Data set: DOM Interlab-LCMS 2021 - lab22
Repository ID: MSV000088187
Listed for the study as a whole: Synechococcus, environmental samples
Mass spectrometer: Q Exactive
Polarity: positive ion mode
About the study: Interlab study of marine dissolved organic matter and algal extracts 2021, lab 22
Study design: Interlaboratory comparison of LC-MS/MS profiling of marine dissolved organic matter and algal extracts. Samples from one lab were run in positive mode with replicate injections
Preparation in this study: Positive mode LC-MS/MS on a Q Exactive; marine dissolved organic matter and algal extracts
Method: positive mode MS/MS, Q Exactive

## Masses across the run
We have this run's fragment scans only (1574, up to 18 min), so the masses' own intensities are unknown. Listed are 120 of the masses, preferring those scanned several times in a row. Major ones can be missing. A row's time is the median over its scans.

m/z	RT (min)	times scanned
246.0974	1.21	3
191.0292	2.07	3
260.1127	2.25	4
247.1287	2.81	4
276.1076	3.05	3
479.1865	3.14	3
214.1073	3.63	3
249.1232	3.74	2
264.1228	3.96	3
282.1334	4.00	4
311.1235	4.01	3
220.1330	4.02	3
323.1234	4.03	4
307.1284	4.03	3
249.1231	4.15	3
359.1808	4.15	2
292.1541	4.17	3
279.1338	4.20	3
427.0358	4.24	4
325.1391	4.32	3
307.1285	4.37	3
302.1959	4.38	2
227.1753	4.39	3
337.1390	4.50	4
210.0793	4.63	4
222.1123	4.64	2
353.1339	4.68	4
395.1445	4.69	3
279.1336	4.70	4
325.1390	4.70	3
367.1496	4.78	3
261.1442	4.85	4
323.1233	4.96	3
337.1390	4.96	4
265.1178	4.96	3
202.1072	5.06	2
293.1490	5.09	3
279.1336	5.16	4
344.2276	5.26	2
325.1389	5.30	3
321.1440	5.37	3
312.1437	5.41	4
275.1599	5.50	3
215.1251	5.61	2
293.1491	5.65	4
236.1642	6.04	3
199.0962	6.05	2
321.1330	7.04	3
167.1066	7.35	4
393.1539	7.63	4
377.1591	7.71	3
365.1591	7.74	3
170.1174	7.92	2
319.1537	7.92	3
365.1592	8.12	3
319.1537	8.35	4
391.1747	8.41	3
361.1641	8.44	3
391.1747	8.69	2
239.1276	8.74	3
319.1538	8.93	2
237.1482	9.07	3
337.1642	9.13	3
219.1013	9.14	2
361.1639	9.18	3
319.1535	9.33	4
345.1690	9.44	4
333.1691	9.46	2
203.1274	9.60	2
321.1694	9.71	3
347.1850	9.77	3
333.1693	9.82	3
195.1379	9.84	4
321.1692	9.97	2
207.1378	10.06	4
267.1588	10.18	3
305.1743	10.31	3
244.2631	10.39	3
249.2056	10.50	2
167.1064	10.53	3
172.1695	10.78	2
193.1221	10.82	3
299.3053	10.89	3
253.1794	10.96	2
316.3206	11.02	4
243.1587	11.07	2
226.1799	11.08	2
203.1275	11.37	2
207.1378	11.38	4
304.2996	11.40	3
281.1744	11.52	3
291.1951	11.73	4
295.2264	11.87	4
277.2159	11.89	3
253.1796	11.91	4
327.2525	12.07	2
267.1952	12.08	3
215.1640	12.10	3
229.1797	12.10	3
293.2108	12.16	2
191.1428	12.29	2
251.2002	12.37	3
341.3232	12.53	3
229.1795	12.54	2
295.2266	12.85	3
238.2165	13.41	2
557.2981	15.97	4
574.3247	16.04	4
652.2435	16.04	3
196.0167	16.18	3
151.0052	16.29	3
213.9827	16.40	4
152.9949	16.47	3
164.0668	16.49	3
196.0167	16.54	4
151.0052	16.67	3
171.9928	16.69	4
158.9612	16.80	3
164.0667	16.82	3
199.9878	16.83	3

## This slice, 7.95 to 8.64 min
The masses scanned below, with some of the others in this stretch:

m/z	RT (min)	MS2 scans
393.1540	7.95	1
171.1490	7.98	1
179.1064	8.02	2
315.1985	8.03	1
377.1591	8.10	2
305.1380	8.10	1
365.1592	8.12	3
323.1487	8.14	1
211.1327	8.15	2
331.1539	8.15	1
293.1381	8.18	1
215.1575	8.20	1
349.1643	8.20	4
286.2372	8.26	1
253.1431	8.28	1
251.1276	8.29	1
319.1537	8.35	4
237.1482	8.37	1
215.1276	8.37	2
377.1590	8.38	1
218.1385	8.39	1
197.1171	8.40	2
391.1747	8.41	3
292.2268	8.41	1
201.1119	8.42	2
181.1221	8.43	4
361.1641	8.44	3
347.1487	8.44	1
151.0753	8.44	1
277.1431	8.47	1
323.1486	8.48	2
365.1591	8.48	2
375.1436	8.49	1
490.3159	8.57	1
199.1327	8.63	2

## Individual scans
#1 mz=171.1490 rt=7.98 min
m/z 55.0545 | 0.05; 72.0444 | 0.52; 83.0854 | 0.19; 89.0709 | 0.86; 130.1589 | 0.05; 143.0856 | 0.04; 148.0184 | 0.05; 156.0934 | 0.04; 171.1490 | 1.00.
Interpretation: Likely formula C9H18N2O ([M+H]+, ion C9H19N2O+). Estimated probability 0.92.
Chance of each structure for C9H18N2O [M+H]+: 3-Cyclohexyl-1,1-dimethylurea, CN(C)C(=O)NC1CCCCC1, p=50%; not listed, p=50%
Annotated peaks: m/z 171.1490 precursor; m/z 89.0709 C3H9N2O+ loss of C6H10; m/z 83.0854 C6H11+ loss of C3H8N2O; m/z 72.0444 C3H6NO+ loss of C6H13N; m/z 55.0545 C4H7+ loss of C5H12N2O

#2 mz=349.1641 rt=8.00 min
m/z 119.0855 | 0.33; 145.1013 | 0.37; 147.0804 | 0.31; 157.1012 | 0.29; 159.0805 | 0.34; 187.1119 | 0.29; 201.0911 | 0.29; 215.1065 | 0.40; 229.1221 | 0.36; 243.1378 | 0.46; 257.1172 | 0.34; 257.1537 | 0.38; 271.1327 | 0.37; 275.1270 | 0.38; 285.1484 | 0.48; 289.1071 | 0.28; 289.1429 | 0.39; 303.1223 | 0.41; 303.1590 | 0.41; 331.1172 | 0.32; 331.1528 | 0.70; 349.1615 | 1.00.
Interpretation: Neutral losses: H2O to 331.1528, CH2O2 to 303.1590, C2H6O to 303.1223, CH2O2 + H2O to 285.1484. Small ions: 157.1012 C12H13+, 145.1013 C11H13+, 119.0855 C9H11+. No confident formula. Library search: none.

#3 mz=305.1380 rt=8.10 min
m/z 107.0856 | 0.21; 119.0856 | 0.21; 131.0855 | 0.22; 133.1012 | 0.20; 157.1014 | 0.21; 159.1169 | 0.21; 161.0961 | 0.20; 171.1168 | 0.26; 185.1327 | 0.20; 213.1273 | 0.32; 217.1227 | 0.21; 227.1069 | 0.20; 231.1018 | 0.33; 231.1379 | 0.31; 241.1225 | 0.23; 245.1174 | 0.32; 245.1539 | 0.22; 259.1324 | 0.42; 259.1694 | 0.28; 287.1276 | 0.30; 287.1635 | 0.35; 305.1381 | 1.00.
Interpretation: The ion is C17H21O5+. Estimated probability 0.98.
Annotated peaks: m/z 305.1381 precursor; m/z 287.1276 C17H19O4+ loss of H2O; m/z 259.1324 C16H19O3+ loss of CH2O2; m/z 245.1174 C15H17O3+ loss of C2H4O2; m/z 241.1225 C16H17O2+ loss of CH2O2 + H2O; m/z 231.1379 C15H19O2+ loss of C2H2O3; m/z 231.1018 C14H15O3+ loss of C3H6O2; m/z 227.1069 C15H15O2+ loss of C2H6O3; m/z 217.1227 C14H17O2+ loss of C3H4O3; m/z 213.1273 C15H17O+ loss of C2H4O4; m/z 185.1327 C14H17+ loss of C3H4O5; m/z 171.1168 C13H15+ loss of C4H6O5; m/z 161.0961 C11H13O+ loss of C6H8O4; m/z 159.1169 C12H15+ loss of C5H6O5; m/z 157.1014 C12H13+ loss of C5H8O5; m/z 133.1012 C10H13+ loss of C7H8O5; m/z 131.0855 C10H11+ loss of C7H10O5; m/z 119.0856 C9H11+ loss of C8H10O5; m/z 107.0856 C8H11+ loss of C9H10O5

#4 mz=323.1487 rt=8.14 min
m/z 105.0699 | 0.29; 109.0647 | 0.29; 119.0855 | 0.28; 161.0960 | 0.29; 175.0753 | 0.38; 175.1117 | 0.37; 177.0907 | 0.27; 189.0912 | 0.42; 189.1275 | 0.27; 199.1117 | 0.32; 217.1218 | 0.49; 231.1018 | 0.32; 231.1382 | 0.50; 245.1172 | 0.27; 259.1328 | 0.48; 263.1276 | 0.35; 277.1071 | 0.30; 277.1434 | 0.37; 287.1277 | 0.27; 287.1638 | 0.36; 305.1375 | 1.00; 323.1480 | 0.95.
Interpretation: Likely formula C17H22O6 ([M+H]+, ion C17H23O6+). Estimated probability 0.87.
Annotated peaks: m/z 323.1480 precursor; m/z 305.1375 C17H21O5+ loss of H2O; m/z 287.1277 C17H19O4+ loss of 2 H2O; m/z 277.1434 C16H21O4+ loss of CH2O2; m/z 277.1071 C15H17O5+ loss of C2H6O; m/z 263.1276 C15H19O4+ loss of C2H4O2; m/z 259.1328 C16H19O3+ loss of CH2O2 + H2O; m/z 245.1172 C15H17O3+ loss of C2H6O3; m/z 231.1382 C15H19O2+ loss of C2H4O4; m/z 231.1018 C14H15O3+ loss of C3H8O3; m/z 217.1218 C14H17O2+ loss of C3H6O4; m/z 199.1117 C14H15O+ loss of C3H8O5; m/z 189.1275 C13H17O+ loss of C4H6O5; m/z 189.0912 C12H13O2+ loss of C5H10O4; m/z 177.0907 C11H13O2+ loss of C6H10O4; m/z 175.1117 C12H15O+ loss of C5H8O5; m/z 175.0753 C11H11O2+ loss of C6H12O4; m/z 161.0960 C11H13O+ loss of C6H10O5; m/z 119.0855 C9H11+; m/z 109.0647 C7H9O+; m/z 105.0699 C8H9+

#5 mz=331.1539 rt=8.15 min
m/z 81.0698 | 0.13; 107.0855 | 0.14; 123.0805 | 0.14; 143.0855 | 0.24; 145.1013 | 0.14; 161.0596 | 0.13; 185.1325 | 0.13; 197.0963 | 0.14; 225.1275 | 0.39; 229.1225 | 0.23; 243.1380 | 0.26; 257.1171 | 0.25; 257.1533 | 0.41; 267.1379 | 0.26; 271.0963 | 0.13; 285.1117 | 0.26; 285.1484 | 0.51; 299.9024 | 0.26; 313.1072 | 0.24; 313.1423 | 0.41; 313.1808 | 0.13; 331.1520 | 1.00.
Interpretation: The ion is C19H23O5+. Estimated probability 1.00.
Annotated peaks: m/z 331.1520 precursor; m/z 313.1423 C19H21O4+ loss of H2O; m/z 285.1484 C18H21O3+ loss of CH2O2; m/z 285.1117 C17H17O4+ loss of C2H6O; m/z 271.0963 C16H15O4+ loss of C3H8O; m/z 267.1379 C18H19O2+ loss of CH2O2 + H2O; m/z 257.1533 C17H21O2+ loss of C2H2O3; m/z 257.1171 C16H17O3+ loss of C3H6O2; m/z 243.1380 C16H19O2+ loss of C3H4O3; m/z 229.1225 C15H17O2+ loss of C4H6O3; m/z 225.1275 C16H17O+ loss of C3H6O4; m/z 197.0963 C14H13O+ loss of C5H10O4; m/z 185.1325 C14H17+ loss of C5H6O5; m/z 161.0596 C10H9O2+ loss of C9H14O3; m/z 145.1013 C11H13+ loss of C8H10O5; m/z 143.0855 C11H11+ loss of C8H12O5; m/z 123.0805 C8H11O+; m/z 107.0855 C8H11+; m/z 81.0698 C6H9+

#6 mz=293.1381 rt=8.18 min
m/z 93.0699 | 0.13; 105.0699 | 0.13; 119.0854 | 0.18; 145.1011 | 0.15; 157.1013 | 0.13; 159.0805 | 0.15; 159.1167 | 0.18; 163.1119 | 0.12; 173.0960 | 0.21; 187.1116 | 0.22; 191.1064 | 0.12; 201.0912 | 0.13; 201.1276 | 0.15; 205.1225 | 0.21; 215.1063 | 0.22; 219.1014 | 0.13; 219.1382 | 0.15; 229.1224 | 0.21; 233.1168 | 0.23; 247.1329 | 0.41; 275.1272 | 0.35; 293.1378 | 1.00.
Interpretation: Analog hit: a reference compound | CC(C(=O)O)=C1CCC2(C)CCC(=O)C(C)C2C1=O | [M+H]+ | delta +27.9949 | +CO. Formula C16H20O5, [M+H]+. The formula is firmer than the structure.
Annotated peaks: m/z 293.1378 precursor; m/z 275.1272 C16H19O4+ loss of H2O; m/z 247.1329 C15H19O3+ loss of CH2O2; m/z 233.1168 C14H17O3+ loss of C2H4O2; m/z 229.1224 C15H17O2+ loss of CH2O2 + H2O; m/z 219.1382 C14H19O2+ loss of C2H2O3; m/z 219.1014 C13H15O3+ loss of C3H6O2; m/z 205.1225 C13H17O2+ loss of C3H4O3; m/z 201.1276 C14H17O+ loss of C2H4O4; m/z 201.0912 C13H13O2+ loss of C3H8O3; m/z 191.1064 C12H15O2+ loss of C4H6O3; m/z 187.1116 C13H15O+ loss of C3H6O4; m/z 173.0960 C12H13O+ loss of C4H8O4; m/z 163.1119 C11H15O+ loss of C5H6O4; m/z 159.1167 C12H15+ loss of C4H6O5; m/z 159.0805 C11H11O+ loss of C5H10O4; m/z 145.1011 C11H13+ loss of C5H8O5; m/z 119.0854 C9H11+ loss of C7H10O5; m/z 105.0699 C8H9+ loss of C8H12O5; m/z 93.0699 C7H9+

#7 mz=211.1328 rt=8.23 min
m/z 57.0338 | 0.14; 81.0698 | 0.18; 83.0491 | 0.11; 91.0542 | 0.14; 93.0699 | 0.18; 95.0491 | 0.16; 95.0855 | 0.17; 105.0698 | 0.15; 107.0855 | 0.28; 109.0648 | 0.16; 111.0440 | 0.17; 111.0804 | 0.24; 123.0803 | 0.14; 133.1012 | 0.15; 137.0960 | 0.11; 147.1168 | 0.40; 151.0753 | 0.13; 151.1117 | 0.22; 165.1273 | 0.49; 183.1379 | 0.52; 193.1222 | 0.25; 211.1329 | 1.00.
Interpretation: The ion is C12H19O3+. Estimated probability 1.00.
Annotated peaks: m/z 211.1329 precursor; m/z 193.1222 C12H17O2+ loss of H2O; m/z 183.1379 C11H19O2+ loss of CO; m/z 165.1273 C11H17O+ loss of CH2O2; m/z 151.1117 C10H15O+ loss of C2H4O2; m/z 151.0753 C9H11O2+ loss of C3H8O; m/z 147.1168 C11H15+ loss of CH2O2 + H2O; m/z 137.0960 C9H13O+ loss of C3H6O2; m/z 133.1012 C10H13+ loss of C2H6O3; m/z 123.0803 C8H11O+ loss of C4H8O2; m/z 111.0804 C7H11O+ loss of C5H8O2; m/z 111.0440 C6H7O2+ loss of C6H12O; m/z 109.0648 C7H9O+ loss of C5H10O2; m/z 107.0855 C8H11+ loss of C4H8O3; m/z 105.0698 C8H9+ loss of C4H10O3; m/z 95.0855 C7H11+ loss of C5H8O3; m/z 95.0491 C6H7O+ loss of C6H12O2; m/z 93.0699 C7H9+ loss of C5H10O3; m/z 91.0542 C7H7+ loss of C5H12O3; m/z 83.0491 C5H7O+ loss of C7H12O2; m/z 81.0698 C6H9+ loss of C6H10O3; m/z 57.0338 C3H5O+ loss of C9H14O2

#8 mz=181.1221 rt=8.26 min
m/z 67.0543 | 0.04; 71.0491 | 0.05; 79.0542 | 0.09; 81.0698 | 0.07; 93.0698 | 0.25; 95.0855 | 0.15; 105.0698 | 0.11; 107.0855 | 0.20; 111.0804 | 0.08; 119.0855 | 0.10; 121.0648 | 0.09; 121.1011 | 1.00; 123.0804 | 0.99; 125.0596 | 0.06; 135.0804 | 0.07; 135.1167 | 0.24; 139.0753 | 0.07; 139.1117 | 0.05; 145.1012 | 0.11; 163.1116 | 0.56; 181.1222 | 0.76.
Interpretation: The ion is C11H17O2+. Estimated probability 1.00.
Annotated peaks: m/z 181.1222 precursor; m/z 163.1116 C11H15O+ loss of H2O; m/z 145.1012 C11H13+ loss of 2 H2O; m/z 139.1117 C9H15O+ loss of C2H2O; m/z 139.0753 C8H11O2+ loss of C3H6; m/z 135.1167 C10H15+ loss of CH2O2; m/z 135.0804 C9H11O+ loss of C2H6O; m/z 125.0596 C7H9O2+ loss of C4H8; m/z 123.0804 C8H11O+ loss of C3H6O; m/z 121.1011 C9H13+ loss of C2H4O2; m/z 121.0648 C8H9O+ loss of C3H8O; m/z 119.0855 C9H11+ loss of C2H6O2; m/z 111.0804 C7H11O+ loss of C4H6O; m/z 107.0855 C8H11+ loss of C3H6O2; m/z 105.0698 C8H9+ loss of C3H8O2; m/z 95.0855 C7H11+ loss of C4H6O2; m/z 93.0698 C7H9+ loss of C4H8O2; m/z 81.0698 C6H9+ loss of C5H8O2; m/z 79.0542 C6H7+ loss of C5H10O2; m/z 71.0491 C4H7O+ loss of C7H10O; m/z 67.0543 C5H7+ loss of C6H10O2

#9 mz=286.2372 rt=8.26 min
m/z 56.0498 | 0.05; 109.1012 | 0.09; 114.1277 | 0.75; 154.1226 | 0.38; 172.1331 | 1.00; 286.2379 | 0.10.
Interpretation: Likely formula C16H31NO3 ([M+H]+, ion C16H32NO3+). Estimated probability 0.72.
Annotated peaks: m/z 286.2379 precursor; m/z 172.1331 C9H18NO2+ loss of C7H14O; m/z 154.1226 C9H16NO+ loss of C7H16O2; m/z 114.1277 C7H16N+ loss of C9H16O3; m/z 109.1012 C8H13+ loss of C8H19NO3; m/z 56.0498 C3H6N+

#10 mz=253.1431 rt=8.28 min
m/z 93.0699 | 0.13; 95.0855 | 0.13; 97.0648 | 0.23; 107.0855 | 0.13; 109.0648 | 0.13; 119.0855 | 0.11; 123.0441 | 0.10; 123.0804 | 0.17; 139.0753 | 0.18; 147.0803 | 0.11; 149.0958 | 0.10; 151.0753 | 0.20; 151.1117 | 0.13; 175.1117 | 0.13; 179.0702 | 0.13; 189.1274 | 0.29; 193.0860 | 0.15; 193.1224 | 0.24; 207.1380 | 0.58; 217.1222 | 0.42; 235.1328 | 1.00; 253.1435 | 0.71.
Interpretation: Likely formula C14H20O4 ([M+H]+, ion C14H21O4+). Estimated probability 0.96.
Annotated peaks: m/z 253.1435 precursor; m/z 235.1328 C14H19O3+ loss of H2O; m/z 217.1222 C14H17O2+ loss of 2 H2O; m/z 207.1380 C13H19O2+ loss of CH2O2; m/z 193.1224 C12H17O2+ loss of C2H4O2; m/z 193.0860 C11H13O3+ loss of C3H8O; m/z 189.1274 C13H17O+ loss of CH2O2 + H2O; m/z 179.0702 C10H11O3+ loss of C4H10O; m/z 175.1117 C12H15O+ loss of C2H6O3; m/z 151.1117 C10H15O+ loss of C4H6O3; m/z 151.0753 C9H11O2+ loss of C5H10O2; m/z 149.0958 C10H13O+ loss of C4H8O3; m/z 147.0803 C10H11O+ loss of C4H10O3; m/z 139.0753 C8H11O2+ loss of C6H10O2; m/z 123.0804 C8H11O+ loss of C6H10O3; m/z 123.0441 C7H7O2+ loss of C7H14O2; m/z 119.0855 C9H11+ loss of C5H10O4; m/z 109.0648 C7H9O+ loss of C7H12O3; m/z 107.0855 C8H11+ loss of C6H10O4; m/z 97.0648 C6H9O+ loss of C8H12O3; m/z 95.0855 C7H11+ loss of C7H10O4; m/z 93.0699 C7H9+ loss of C7H12O4

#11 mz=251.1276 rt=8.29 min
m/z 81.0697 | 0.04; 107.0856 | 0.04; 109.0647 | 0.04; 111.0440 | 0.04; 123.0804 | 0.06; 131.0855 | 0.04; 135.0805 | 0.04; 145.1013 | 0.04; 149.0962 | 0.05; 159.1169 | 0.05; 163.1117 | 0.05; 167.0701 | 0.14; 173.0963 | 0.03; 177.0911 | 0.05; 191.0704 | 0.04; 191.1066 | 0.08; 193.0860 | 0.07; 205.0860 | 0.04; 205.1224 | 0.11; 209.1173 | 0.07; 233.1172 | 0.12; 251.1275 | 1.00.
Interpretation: The ion is C14H19O4+. Estimated probability 1.00.
Annotated peaks: m/z 251.1275 precursor; m/z 233.1172 C14H17O3+ loss of H2O; m/z 209.1173 C12H17O3+ loss of C2H2O; m/z 205.1224 C13H17O2+ loss of CH2O2; m/z 205.0860 C12H13O3+ loss of C2H6O; m/z 193.0860 C11H13O3+ loss of C3H6O; m/z 191.1066 C12H15O2+ loss of C2H4O2; m/z 191.0704 C11H11O3+ loss of C3H8O; m/z 177.0911 C11H13O2+ loss of C3H6O2; m/z 173.0963 C12H13O+ loss of C2H6O3; m/z 167.0701 C9H11O3+ loss of C5H8O; m/z 163.1117 C11H15O+ loss of C3H4O3; m/z 159.1169 C12H15+ loss of C2H4O4; m/z 149.0962 C10H13O+ loss of C4H6O3; m/z 145.1013 C11H13+ loss of C3H6O4; m/z 135.0805 C9H11O+ loss of C5H8O3; m/z 131.0855 C10H11+ loss of C4H8O4; m/z 123.0804 C8H11O+ loss of C6H8O3; m/z 111.0440 C6H7O2+ loss of C8H12O2; m/z 109.0647 C7H9O+ loss of C7H10O3; m/z 107.0856 C8H11+ loss of C6H8O4; m/z 81.0697 C6H9+ loss of C8H10O4

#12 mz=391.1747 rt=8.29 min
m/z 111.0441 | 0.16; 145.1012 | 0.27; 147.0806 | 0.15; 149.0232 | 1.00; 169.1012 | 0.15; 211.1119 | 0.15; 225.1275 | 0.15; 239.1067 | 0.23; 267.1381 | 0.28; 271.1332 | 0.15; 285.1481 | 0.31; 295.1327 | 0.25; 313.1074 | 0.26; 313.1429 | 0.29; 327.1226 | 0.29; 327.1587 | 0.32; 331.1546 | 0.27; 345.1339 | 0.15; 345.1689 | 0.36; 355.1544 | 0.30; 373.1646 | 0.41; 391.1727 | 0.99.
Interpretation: Likely formula C21H26O7 ([M+H]+, ion C21H27O7+). Estimated probability 0.85.
Chance of each structure for C21H26O7 [M+H]+: Salvinorin B, COC(=O)C1CC(O)C(=O)C2C1(C)CCC1C(=O)OC(c3ccoc3)CC12C, p=39%; C=C1CC23CC1(O)CCC2C12C=COC(O1)C(C)(C(=O)OC)C2C3C(=O)OC, p=11%; not listed, p=50%
Annotated peaks: m/z 391.1727 precursor; m/z 373.1646 C21H25O6+ loss of H2O; m/z 355.1544 C21H23O5+ loss of 2 H2O; m/z 345.1689 C20H25O5+ loss of CH2O2; m/z 345.1339 C19H21O6+ loss of C2H6O; m/z 331.1546 C19H23O5+ loss of C2H4O2; m/z 327.1587 C20H23O4+ loss of CH2O2 + H2O; m/z 327.1226 C19H19O5+; m/z 313.1429 C19H21O4+ loss of C2H6O3; m/z 313.1074 C18H17O5+; m/z 295.1327 C19H19O3+; m/z 285.1481 C18H21O3+ loss of C3H6O4; m/z 271.1332 C17H19O3+ loss of C4H8O4; m/z 267.1381 C18H19O2+ loss of C3H8O5; m/z 239.1067 C16H15O2+ loss of C5H12O5; m/z 225.1275 C16H17O+ loss of C5H10O6; m/z 211.1119 C15H15O+ loss of C6H12O6; m/z 169.1012 C13H13+; m/z 149.0232 C8H5O3+; m/z 147.0806 C10H11O+; m/z 145.1012 C11H13+; m/z 111.0441 C6H7O2+

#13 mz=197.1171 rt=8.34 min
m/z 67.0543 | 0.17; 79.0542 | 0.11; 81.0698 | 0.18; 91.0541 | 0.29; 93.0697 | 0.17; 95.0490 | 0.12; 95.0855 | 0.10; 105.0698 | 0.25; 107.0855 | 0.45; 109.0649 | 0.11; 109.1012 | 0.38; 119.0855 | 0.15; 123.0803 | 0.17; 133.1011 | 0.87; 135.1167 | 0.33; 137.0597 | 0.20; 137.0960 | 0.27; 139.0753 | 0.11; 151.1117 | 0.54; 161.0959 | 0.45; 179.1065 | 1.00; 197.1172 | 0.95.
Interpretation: Likely Loliolide, CC1(C)CC(O)CC2(C)OC(=O)C=C12 (C11H16O3, [M+H]+). Estimated probability 0.82. Likely class: Benzofurans.
Chance of each structure for C11H16O3 [M+H]+: Loliolide, CC1(C)CC(O)CC2(C)OC(=O)C=C12, p=82%; not listed, p=18%
Annotated peaks: m/z 197.1172 precursor; m/z 179.1065 C11H15O2+ loss of H2O; m/z 161.0959 C11H13O+ loss of 2 H2O; m/z 151.1117 C10H15O+ loss of CH2O2; m/z 139.0753 C8H11O2+ loss of C3H6O; m/z 137.0960 C9H13O+ loss of C2H4O2; m/z 137.0597 C8H9O2+ loss of C3H8O; m/z 135.1167 C10H15+ loss of CH2O3; m/z 133.1011 C10H13+ loss of CH2O2 + H2O; m/z 123.0803 C8H11O+ loss of C3H6O2; m/z 119.0855 C9H11+ loss of C2H6O3; m/z 109.1012 C8H13+ loss of C3H4O3; m/z 109.0649 C7H9O+ loss of C4H8O2; m/z 107.0855 C8H11+ loss of C3H6O3; m/z 105.0698 C8H9+ loss of C3H8O3; m/z 95.0855 C7H11+ loss of C4H6O3; m/z 95.0490 C6H7O+ loss of C5H10O2; m/z 93.0697 C7H9+ loss of C4H8O3; m/z 91.0541 C7H7+ loss of C4H10O3; m/z 81.0698 C6H9+ loss of C5H8O3; m/z 79.0542 C6H7+ loss of C5H10O3; m/z 67.0543 C5H7+ loss of C6H10O3

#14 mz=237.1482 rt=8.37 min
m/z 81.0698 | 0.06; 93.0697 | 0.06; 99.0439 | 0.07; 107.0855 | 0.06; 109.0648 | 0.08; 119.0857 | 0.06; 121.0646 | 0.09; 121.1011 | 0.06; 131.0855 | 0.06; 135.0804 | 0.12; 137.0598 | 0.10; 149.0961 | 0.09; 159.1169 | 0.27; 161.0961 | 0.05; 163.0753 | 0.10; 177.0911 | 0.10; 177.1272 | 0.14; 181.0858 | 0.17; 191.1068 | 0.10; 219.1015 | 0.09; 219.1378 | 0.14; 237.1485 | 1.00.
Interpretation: Likely formula C14H20O3 ([M+H]+, ion C14H21O3+). Estimated probability 0.89.
Annotated peaks: m/z 237.1485 precursor; m/z 219.1378 C14H19O2+ loss of H2O; m/z 191.1068 C12H15O2+ loss of C2H6O; m/z 181.0858 C10H13O3+ loss of C4H8; m/z 177.1272 C12H17O+ loss of C2H4O2; m/z 177.0911 C11H13O2+ loss of C3H8O; m/z 163.0753 C10H11O2+ loss of C4H10O; m/z 161.0961 C11H13O+ loss of C3H8O2; m/z 159.1169 C12H15+ loss of C2H6O3; m/z 149.0961 C10H13O+ loss of C4H8O2; m/z 137.0598 C8H9O2+ loss of C6H12O; m/z 135.0804 C9H11O+ loss of C5H10O2; m/z 131.0855 C10H11+ loss of C4H10O3; m/z 121.1011 C9H13+ loss of C5H8O3; m/z 121.0646 C8H9O+ loss of C6H12O2; m/z 119.0857 C9H11+ loss of C5H10O3; m/z 109.0648 C7H9O+ loss of C7H12O2; m/z 107.0855 C8H11+ loss of C6H10O3; m/z 99.0439 C5H7O2+ loss of C9H14O; m/z 93.0697 C7H9+ loss of C7H12O3; m/z 81.0698 C6H9+ loss of C8H12O3

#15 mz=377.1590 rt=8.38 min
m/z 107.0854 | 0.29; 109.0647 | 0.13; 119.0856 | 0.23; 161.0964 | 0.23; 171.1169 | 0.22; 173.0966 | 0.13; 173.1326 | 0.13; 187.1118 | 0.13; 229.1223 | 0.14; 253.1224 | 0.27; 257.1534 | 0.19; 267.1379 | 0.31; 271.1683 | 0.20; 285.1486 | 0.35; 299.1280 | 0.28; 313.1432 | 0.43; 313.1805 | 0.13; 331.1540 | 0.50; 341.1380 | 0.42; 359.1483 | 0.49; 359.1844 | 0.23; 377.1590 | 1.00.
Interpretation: The ion is C20H25O7+. Estimated probability 1.00.
Annotated peaks: m/z 377.1590 precursor; m/z 359.1483 C20H23O6+ loss of H2O; m/z 341.1380 C20H21O5+ loss of 2 H2O; m/z 331.1540 C19H23O5+ loss of CH2O2; m/z 313.1432 C19H21O4+ loss of CH2O2 + H2O; m/z 299.1280 C18H19O4+ loss of C2H6O3; m/z 285.1486 C18H21O3+ loss of C2H4O4; m/z 271.1683 C18H23O2+ loss of C2H2O5; m/z 267.1379 C18H19O2+ loss of C2H6O5; m/z 257.1534 C17H21O2+ loss of C3H4O5; m/z 253.1224 C17H17O2+ loss of C3H8O5; m/z 229.1223 C15H17O2+ loss of C5H8O5; m/z 187.1118 C13H15O+ loss of C7H10O6; m/z 173.1326 C13H17+; m/z 173.0966 C12H13O+; m/z 171.1169 C13H15+; m/z 161.0964 C11H13O+; m/z 119.0856 C9H11+; m/z 109.0647 C7H9O+; m/z 107.0854 C8H11+

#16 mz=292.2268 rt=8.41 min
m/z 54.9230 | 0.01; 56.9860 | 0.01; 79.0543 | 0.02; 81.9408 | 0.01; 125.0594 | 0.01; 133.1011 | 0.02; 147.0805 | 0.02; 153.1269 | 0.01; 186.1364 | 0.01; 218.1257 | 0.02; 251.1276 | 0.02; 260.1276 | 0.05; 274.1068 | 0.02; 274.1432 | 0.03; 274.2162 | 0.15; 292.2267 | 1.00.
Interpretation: Likely formula C18H29NO2 ([M+H]+, ion C18H30NO2+). Estimated probability 0.79.
Chance of each structure for C18H29NO2 [M+H]+: CC12CCC3C(CCC4NC(=O)CCC43C)C1CCC2O, p=6%; CN1C(=O)CCC2C3CCC4(C)C(O)CCC4C3CCC21, p=4%; not listed, p=90%
Annotated peaks: m/z 292.2267 precursor; m/z 274.2162 C18H28NO+ loss of H2O; m/z 153.1269 C10H17O+ loss of C8H13NO; m/z 147.0805 C10H11O+ loss of C8H19NO; m/z 133.1011 C10H13+ loss of C8H17NO2; m/z 125.0594 C7H9O2+ loss of C11H21N; m/z 79.0543 C6H7+

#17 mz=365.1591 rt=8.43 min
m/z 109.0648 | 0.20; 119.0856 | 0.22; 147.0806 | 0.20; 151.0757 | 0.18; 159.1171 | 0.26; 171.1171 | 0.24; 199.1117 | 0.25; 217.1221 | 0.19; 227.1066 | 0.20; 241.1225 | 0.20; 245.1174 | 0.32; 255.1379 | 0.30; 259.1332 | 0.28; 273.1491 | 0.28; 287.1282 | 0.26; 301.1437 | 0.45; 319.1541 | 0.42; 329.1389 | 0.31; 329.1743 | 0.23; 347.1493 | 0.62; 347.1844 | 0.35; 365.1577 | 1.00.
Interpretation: Likely formula C19H24O7 ([M+H]+, ion C19H25O7+). Estimated probability 0.92.
Annotated peaks: m/z 365.1577 precursor; m/z 347.1493 C19H23O6+ loss of H2O; m/z 329.1389 C19H21O5+ loss of 2 H2O; m/z 319.1541 C18H23O5+ loss of CH2O2; m/z 301.1437 C18H21O4+ loss of CH2O2 + H2O; m/z 287.1282 C17H19O4+ loss of C2H6O3; m/z 273.1491 C17H21O3+ loss of C2H4O4; m/z 259.1332 C16H19O3+ loss of C3H6O4; m/z 255.1379 C17H19O2+ loss of C2H6O5; m/z 245.1174 C15H17O3+ loss of C4H8O4; m/z 241.1225 C16H17O2+ loss of C3H8O5; m/z 227.1066 C15H15O2+ loss of C4H10O5; m/z 217.1221 C14H17O2+ loss of C5H8O5; m/z 199.1117 C14H15O+ loss of C5H10O6; m/z 171.1171 C13H15+ loss of C6H10O7; m/z 159.1171 C12H15+; m/z 151.0757 C9H11O2+; m/z 147.0806 C10H11O+; m/z 119.0856 C9H11+; m/z 109.0648 C7H9O+

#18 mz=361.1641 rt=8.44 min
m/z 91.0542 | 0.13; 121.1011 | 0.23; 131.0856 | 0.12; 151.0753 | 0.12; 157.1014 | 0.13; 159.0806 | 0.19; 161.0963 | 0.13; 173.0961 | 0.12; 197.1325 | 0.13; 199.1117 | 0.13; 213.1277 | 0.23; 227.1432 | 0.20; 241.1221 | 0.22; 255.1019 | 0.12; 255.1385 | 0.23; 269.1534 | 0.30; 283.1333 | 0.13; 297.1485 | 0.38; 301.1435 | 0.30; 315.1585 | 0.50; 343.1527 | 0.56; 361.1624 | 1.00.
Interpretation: Likely formula C20H24O6 ([M+H]+, ion C20H25O6+). Estimated probability 0.74.
Annotated peaks: m/z 361.1624 precursor; m/z 315.1585 C19H23O4+ loss of CH2O2; m/z 301.1435 C18H21O4+ loss of C2H4O2; m/z 297.1485 C19H21O3+ loss of CH2O2 + H2O; m/z 283.1333 C18H19O3+ loss of C2H6O3; m/z 269.1534 C18H21O2+ loss of C2H4O4; m/z 255.1385 C17H19O2+ loss of C3H6O4; m/z 255.1019 C16H15O3+ loss of C4H10O3; m/z 241.1221 C16H17O2+ loss of C4H8O4; m/z 227.1432 C16H19O+ loss of C4H6O5; m/z 213.1277 C15H17O+ loss of C5H8O5; m/z 199.1117 C14H15O+ loss of C6H10O5; m/z 197.1325 C15H17+ loss of C5H8O6; m/z 173.0961 C12H13O+ loss of C8H12O5; m/z 161.0963 C11H13O+; m/z 159.0806 C11H11O+; m/z 157.1014 C12H13+; m/z 151.0753 C9H11O2+; m/z 131.0856 C10H11+; m/z 121.1011 C9H13+; m/z 91.0542 C7H7+

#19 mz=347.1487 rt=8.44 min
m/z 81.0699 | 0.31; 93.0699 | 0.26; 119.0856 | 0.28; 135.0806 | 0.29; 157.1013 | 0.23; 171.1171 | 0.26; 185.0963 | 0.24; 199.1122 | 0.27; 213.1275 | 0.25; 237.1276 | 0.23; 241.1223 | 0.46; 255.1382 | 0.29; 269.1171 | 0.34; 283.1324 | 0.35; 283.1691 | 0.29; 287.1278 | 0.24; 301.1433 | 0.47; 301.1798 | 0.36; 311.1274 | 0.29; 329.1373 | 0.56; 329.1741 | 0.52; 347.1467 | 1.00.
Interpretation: Comes out with scan 17, and together they fit one molecule, C19H24O7, as [M+H]+ there and [M+H-H2O]+ here. So this ion is probably C19H23O6+.
Annotated peaks: m/z 347.1467 precursor; m/z 329.1373 C19H21O5+ loss of H2O; m/z 311.1274 C19H19O4+ loss of 2 H2O; m/z 301.1433 C18H21O4+ loss of CH2O2; m/z 287.1278 C17H19O4+ loss of C2H4O2; m/z 283.1324 C18H19O3+ loss of CH2O2 + H2O; m/z 269.1171 C17H17O3+ loss of C2H6O3; m/z 255.1382 C17H19O2+ loss of C2H4O4; m/z 241.1223 C16H17O2+ loss of C3H6O4; m/z 237.1276 C17H17O+ loss of C2H6O5; m/z 213.1275 C15H17O+ loss of C4H6O5; m/z 199.1122 C14H15O+ loss of C5H8O5; m/z 185.0963 C13H13O+ loss of C6H10O5; m/z 171.1171 C13H15+ loss of C6H8O6; m/z 157.1013 C12H13+ loss of C7H10O6; m/z 135.0806 C9H11O+; m/z 119.0856 C9H11+; m/z 93.0699 C7H9+; m/z 81.0699 C6H9+

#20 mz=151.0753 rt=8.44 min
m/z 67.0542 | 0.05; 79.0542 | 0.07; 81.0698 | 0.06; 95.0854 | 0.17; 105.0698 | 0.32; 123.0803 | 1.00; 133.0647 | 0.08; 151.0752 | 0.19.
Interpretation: The ion is C9H11O2+. Estimated probability 1.00.
Annotated peaks: m/z 151.0752 precursor; m/z 133.0647 C9H9O+ loss of H2O; m/z 123.0803 C8H11O+ loss of CO; m/z 105.0698 C8H9+ loss of CH2O2; m/z 95.0854 C7H11+ loss of C2O2; m/z 81.0698 C6H9+ loss of C3H2O2; m/z 79.0542 C6H7+ loss of C3H4O2; m/z 67.0542 C5H7+ loss of C4H4O2

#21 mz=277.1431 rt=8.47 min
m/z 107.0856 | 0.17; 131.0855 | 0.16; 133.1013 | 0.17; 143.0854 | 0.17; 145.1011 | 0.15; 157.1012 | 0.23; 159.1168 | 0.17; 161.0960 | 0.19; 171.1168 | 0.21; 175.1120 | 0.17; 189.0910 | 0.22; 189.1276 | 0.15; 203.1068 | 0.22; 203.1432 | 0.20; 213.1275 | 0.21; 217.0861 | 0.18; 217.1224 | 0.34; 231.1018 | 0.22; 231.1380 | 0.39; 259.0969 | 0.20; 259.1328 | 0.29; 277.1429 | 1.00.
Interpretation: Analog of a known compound (CC(C(=O)O)=C1CCC2(C)CCC(=O)C(C)C2C1=O); mass difference +12.0000, +C. Likely C16H20O4, observed as [M+H]+. Treat the relationship as a lead only.
Annotated peaks: m/z 277.1429 precursor; m/z 259.1328 C16H19O3+ loss of H2O; m/z 231.1380 C15H19O2+ loss of CH2O2; m/z 217.1224 C14H17O2+ loss of C2H4O2; m/z 213.1275 C15H17O+ loss of CH2O2 + H2O; m/z 203.1432 C14H19O+ loss of C2H2O3; m/z 203.1068 C13H15O2+ loss of C3H6O2; m/z 189.1276 C13H17O+ loss of C3H4O3; m/z 189.0910 C12H13O2+ loss of C4H8O2; m/z 175.1120 C12H15O+ loss of C4H6O3; m/z 171.1168 C13H15+ loss of C3H6O4; m/z 161.0960 C11H13O+ loss of C5H8O3; m/z 159.1168 C12H15+ loss of C4H6O4; m/z 157.1012 C12H13+ loss of C4H8O4; m/z 145.1011 C11H13+ loss of C5H8O4; m/z 143.0854 C11H11+ loss of C5H10O4; m/z 133.1013 C10H13+ loss of C6H8O4; m/z 131.0855 C10H11+ loss of C6H10O4; m/z 107.0856 C8H11+ loss of C8H10O4

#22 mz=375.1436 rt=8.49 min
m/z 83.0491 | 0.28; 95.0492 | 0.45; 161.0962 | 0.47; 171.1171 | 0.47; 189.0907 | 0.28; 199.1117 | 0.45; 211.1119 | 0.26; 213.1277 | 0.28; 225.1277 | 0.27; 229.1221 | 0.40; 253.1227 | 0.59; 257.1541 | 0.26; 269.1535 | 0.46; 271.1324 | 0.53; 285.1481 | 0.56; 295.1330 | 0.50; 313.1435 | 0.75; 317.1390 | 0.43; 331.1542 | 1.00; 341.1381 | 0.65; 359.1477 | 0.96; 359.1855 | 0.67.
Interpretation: Ion formula probably C20H23O7+. Estimated probability 0.82.
Annotated peaks: m/z 331.1542 C19H23O5+ loss of CO2; m/z 317.1390 C18H21O5+ loss of C2H2O2; m/z 313.1435 C19H21O4+ loss of CH2O3; m/z 295.1330 C19H19O3+ loss of CH4O4; m/z 285.1481 C18H21O3+ loss of C2H2O4; m/z 271.1324 C17H19O3+ loss of C3H4O4; m/z 269.1535 C18H21O2+ loss of C2H2O5; m/z 257.1541 C17H21O2+ loss of C3H2O5; m/z 253.1227 C17H17O2+ loss of C3H6O5; m/z 229.1221 C15H17O2+ loss of C5H6O5; m/z 225.1277 C16H17O+ loss of C4H6O6; m/z 213.1277 C15H17O+ loss of C5H6O6; m/z 211.1119 C15H15O+ loss of C5H8O6; m/z 199.1117 C14H15O+ loss of C6H8O6; m/z 189.0907 C12H13O2+ loss of C8H10O5; m/z 171.1171 C13H15+; m/z 161.0962 C11H13O+; m/z 95.0492 C6H7O+; m/z 83.0491 C5H7O+

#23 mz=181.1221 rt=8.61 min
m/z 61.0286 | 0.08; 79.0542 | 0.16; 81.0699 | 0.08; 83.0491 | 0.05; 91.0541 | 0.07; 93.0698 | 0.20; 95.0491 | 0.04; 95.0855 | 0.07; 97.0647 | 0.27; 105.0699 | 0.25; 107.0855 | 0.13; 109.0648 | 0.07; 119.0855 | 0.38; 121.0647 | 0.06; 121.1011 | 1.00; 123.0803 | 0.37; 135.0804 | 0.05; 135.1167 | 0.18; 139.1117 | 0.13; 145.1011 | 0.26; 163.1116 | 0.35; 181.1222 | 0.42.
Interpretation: The ion is C11H17O2+. Estimated probability 1.00.
Annotated peaks: m/z 181.1222 precursor; m/z 163.1116 C11H15O+ loss of H2O; m/z 145.1011 C11H13+ loss of 2 H2O; m/z 139.1117 C9H15O+ loss of C2H2O; m/z 135.1167 C10H15+ loss of CH2O2; m/z 135.0804 C9H11O+ loss of C2H6O; m/z 123.0803 C8H11O+ loss of C3H6O; m/z 121.1011 C9H13+ loss of C2H4O2; m/z 121.0647 C8H9O+ loss of C3H8O; m/z 119.0855 C9H11+ loss of C2H6O2; m/z 109.0648 C7H9O+ loss of C4H8O; m/z 107.0855 C8H11+ loss of C3H6O2; m/z 105.0699 C8H9+ loss of C3H8O2; m/z 97.0647 C6H9O+ loss of C5H8O; m/z 95.0855 C7H11+ loss of C4H6O2; m/z 95.0491 C6H7O+ loss of C5H10O; m/z 93.0698 C7H9+ loss of C4H8O2; m/z 91.0541 C7H7+ loss of C4H10O2; m/z 83.0491 C5H7O+ loss of C6H10O; m/z 81.0699 C6H9+ loss of C5H8O2; m/z 79.0542 C6H7+ loss of C5H10O2; m/z 61.0286 C2H5O2+ loss of C9H12

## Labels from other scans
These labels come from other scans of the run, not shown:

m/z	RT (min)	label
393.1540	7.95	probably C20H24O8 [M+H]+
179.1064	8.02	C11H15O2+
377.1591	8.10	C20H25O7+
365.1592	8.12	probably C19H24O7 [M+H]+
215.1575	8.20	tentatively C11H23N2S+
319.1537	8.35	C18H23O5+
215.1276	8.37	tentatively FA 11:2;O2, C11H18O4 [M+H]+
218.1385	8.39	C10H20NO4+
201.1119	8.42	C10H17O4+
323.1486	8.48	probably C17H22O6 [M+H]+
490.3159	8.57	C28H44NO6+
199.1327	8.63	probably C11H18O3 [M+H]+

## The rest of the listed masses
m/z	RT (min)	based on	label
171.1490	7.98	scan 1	probably C9H18N2O [M+H]+
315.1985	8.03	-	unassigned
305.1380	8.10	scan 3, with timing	probably [M+H-H2O]+ of the molecule that gives 323.1487 (C17H22O6)
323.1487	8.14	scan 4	probably C17H22O6 [M+H]+
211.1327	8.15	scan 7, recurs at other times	C12H19O3+ (perhaps background, or a peak's tail)
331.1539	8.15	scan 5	C19H23O5+
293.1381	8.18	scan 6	probably C16H20O5 [M+H]+
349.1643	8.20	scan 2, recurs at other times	unassigned (perhaps background, or a peak's tail)
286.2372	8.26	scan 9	probably C16H31NO3 [M+H]+
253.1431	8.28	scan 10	probably C14H20O4 [M+H]+
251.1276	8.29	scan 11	C14H19O4+
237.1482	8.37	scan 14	probably C14H20O3 [M+H]+
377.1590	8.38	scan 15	C20H25O7+
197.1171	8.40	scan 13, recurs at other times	likely Loliolide, C11H16O3 [M+H]+ (perhaps background, or a peak's tail)
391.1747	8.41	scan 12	probably C21H26O7 [M+H]+
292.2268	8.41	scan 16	probably C18H29NO2 [M+H]+
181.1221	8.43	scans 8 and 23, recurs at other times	C11H17O2+ (perhaps background, or a peak's tail)
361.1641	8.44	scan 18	probably C20H24O6 [M+H]+
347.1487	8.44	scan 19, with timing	probably [M+H-H2O]+ of the molecule that gives 365.1591 (C19H24O7)
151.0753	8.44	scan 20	C9H11O2+
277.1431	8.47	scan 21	probably C16H20O4 [M+H]+
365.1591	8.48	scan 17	probably C19H24O7 [M+H]+
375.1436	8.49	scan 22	tentatively C20H23O7+

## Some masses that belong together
- At 8.14 min, 2 masses probably come from one molecule, C17H22O6: 323.1487 [M+H]+ and 305.1380 [M+H-H2O]+.
- At 8.48 min, 2 masses probably come from one molecule, C19H24O7: 365.1591 [M+H]+ and 347.1487 [M+H-H2O]+.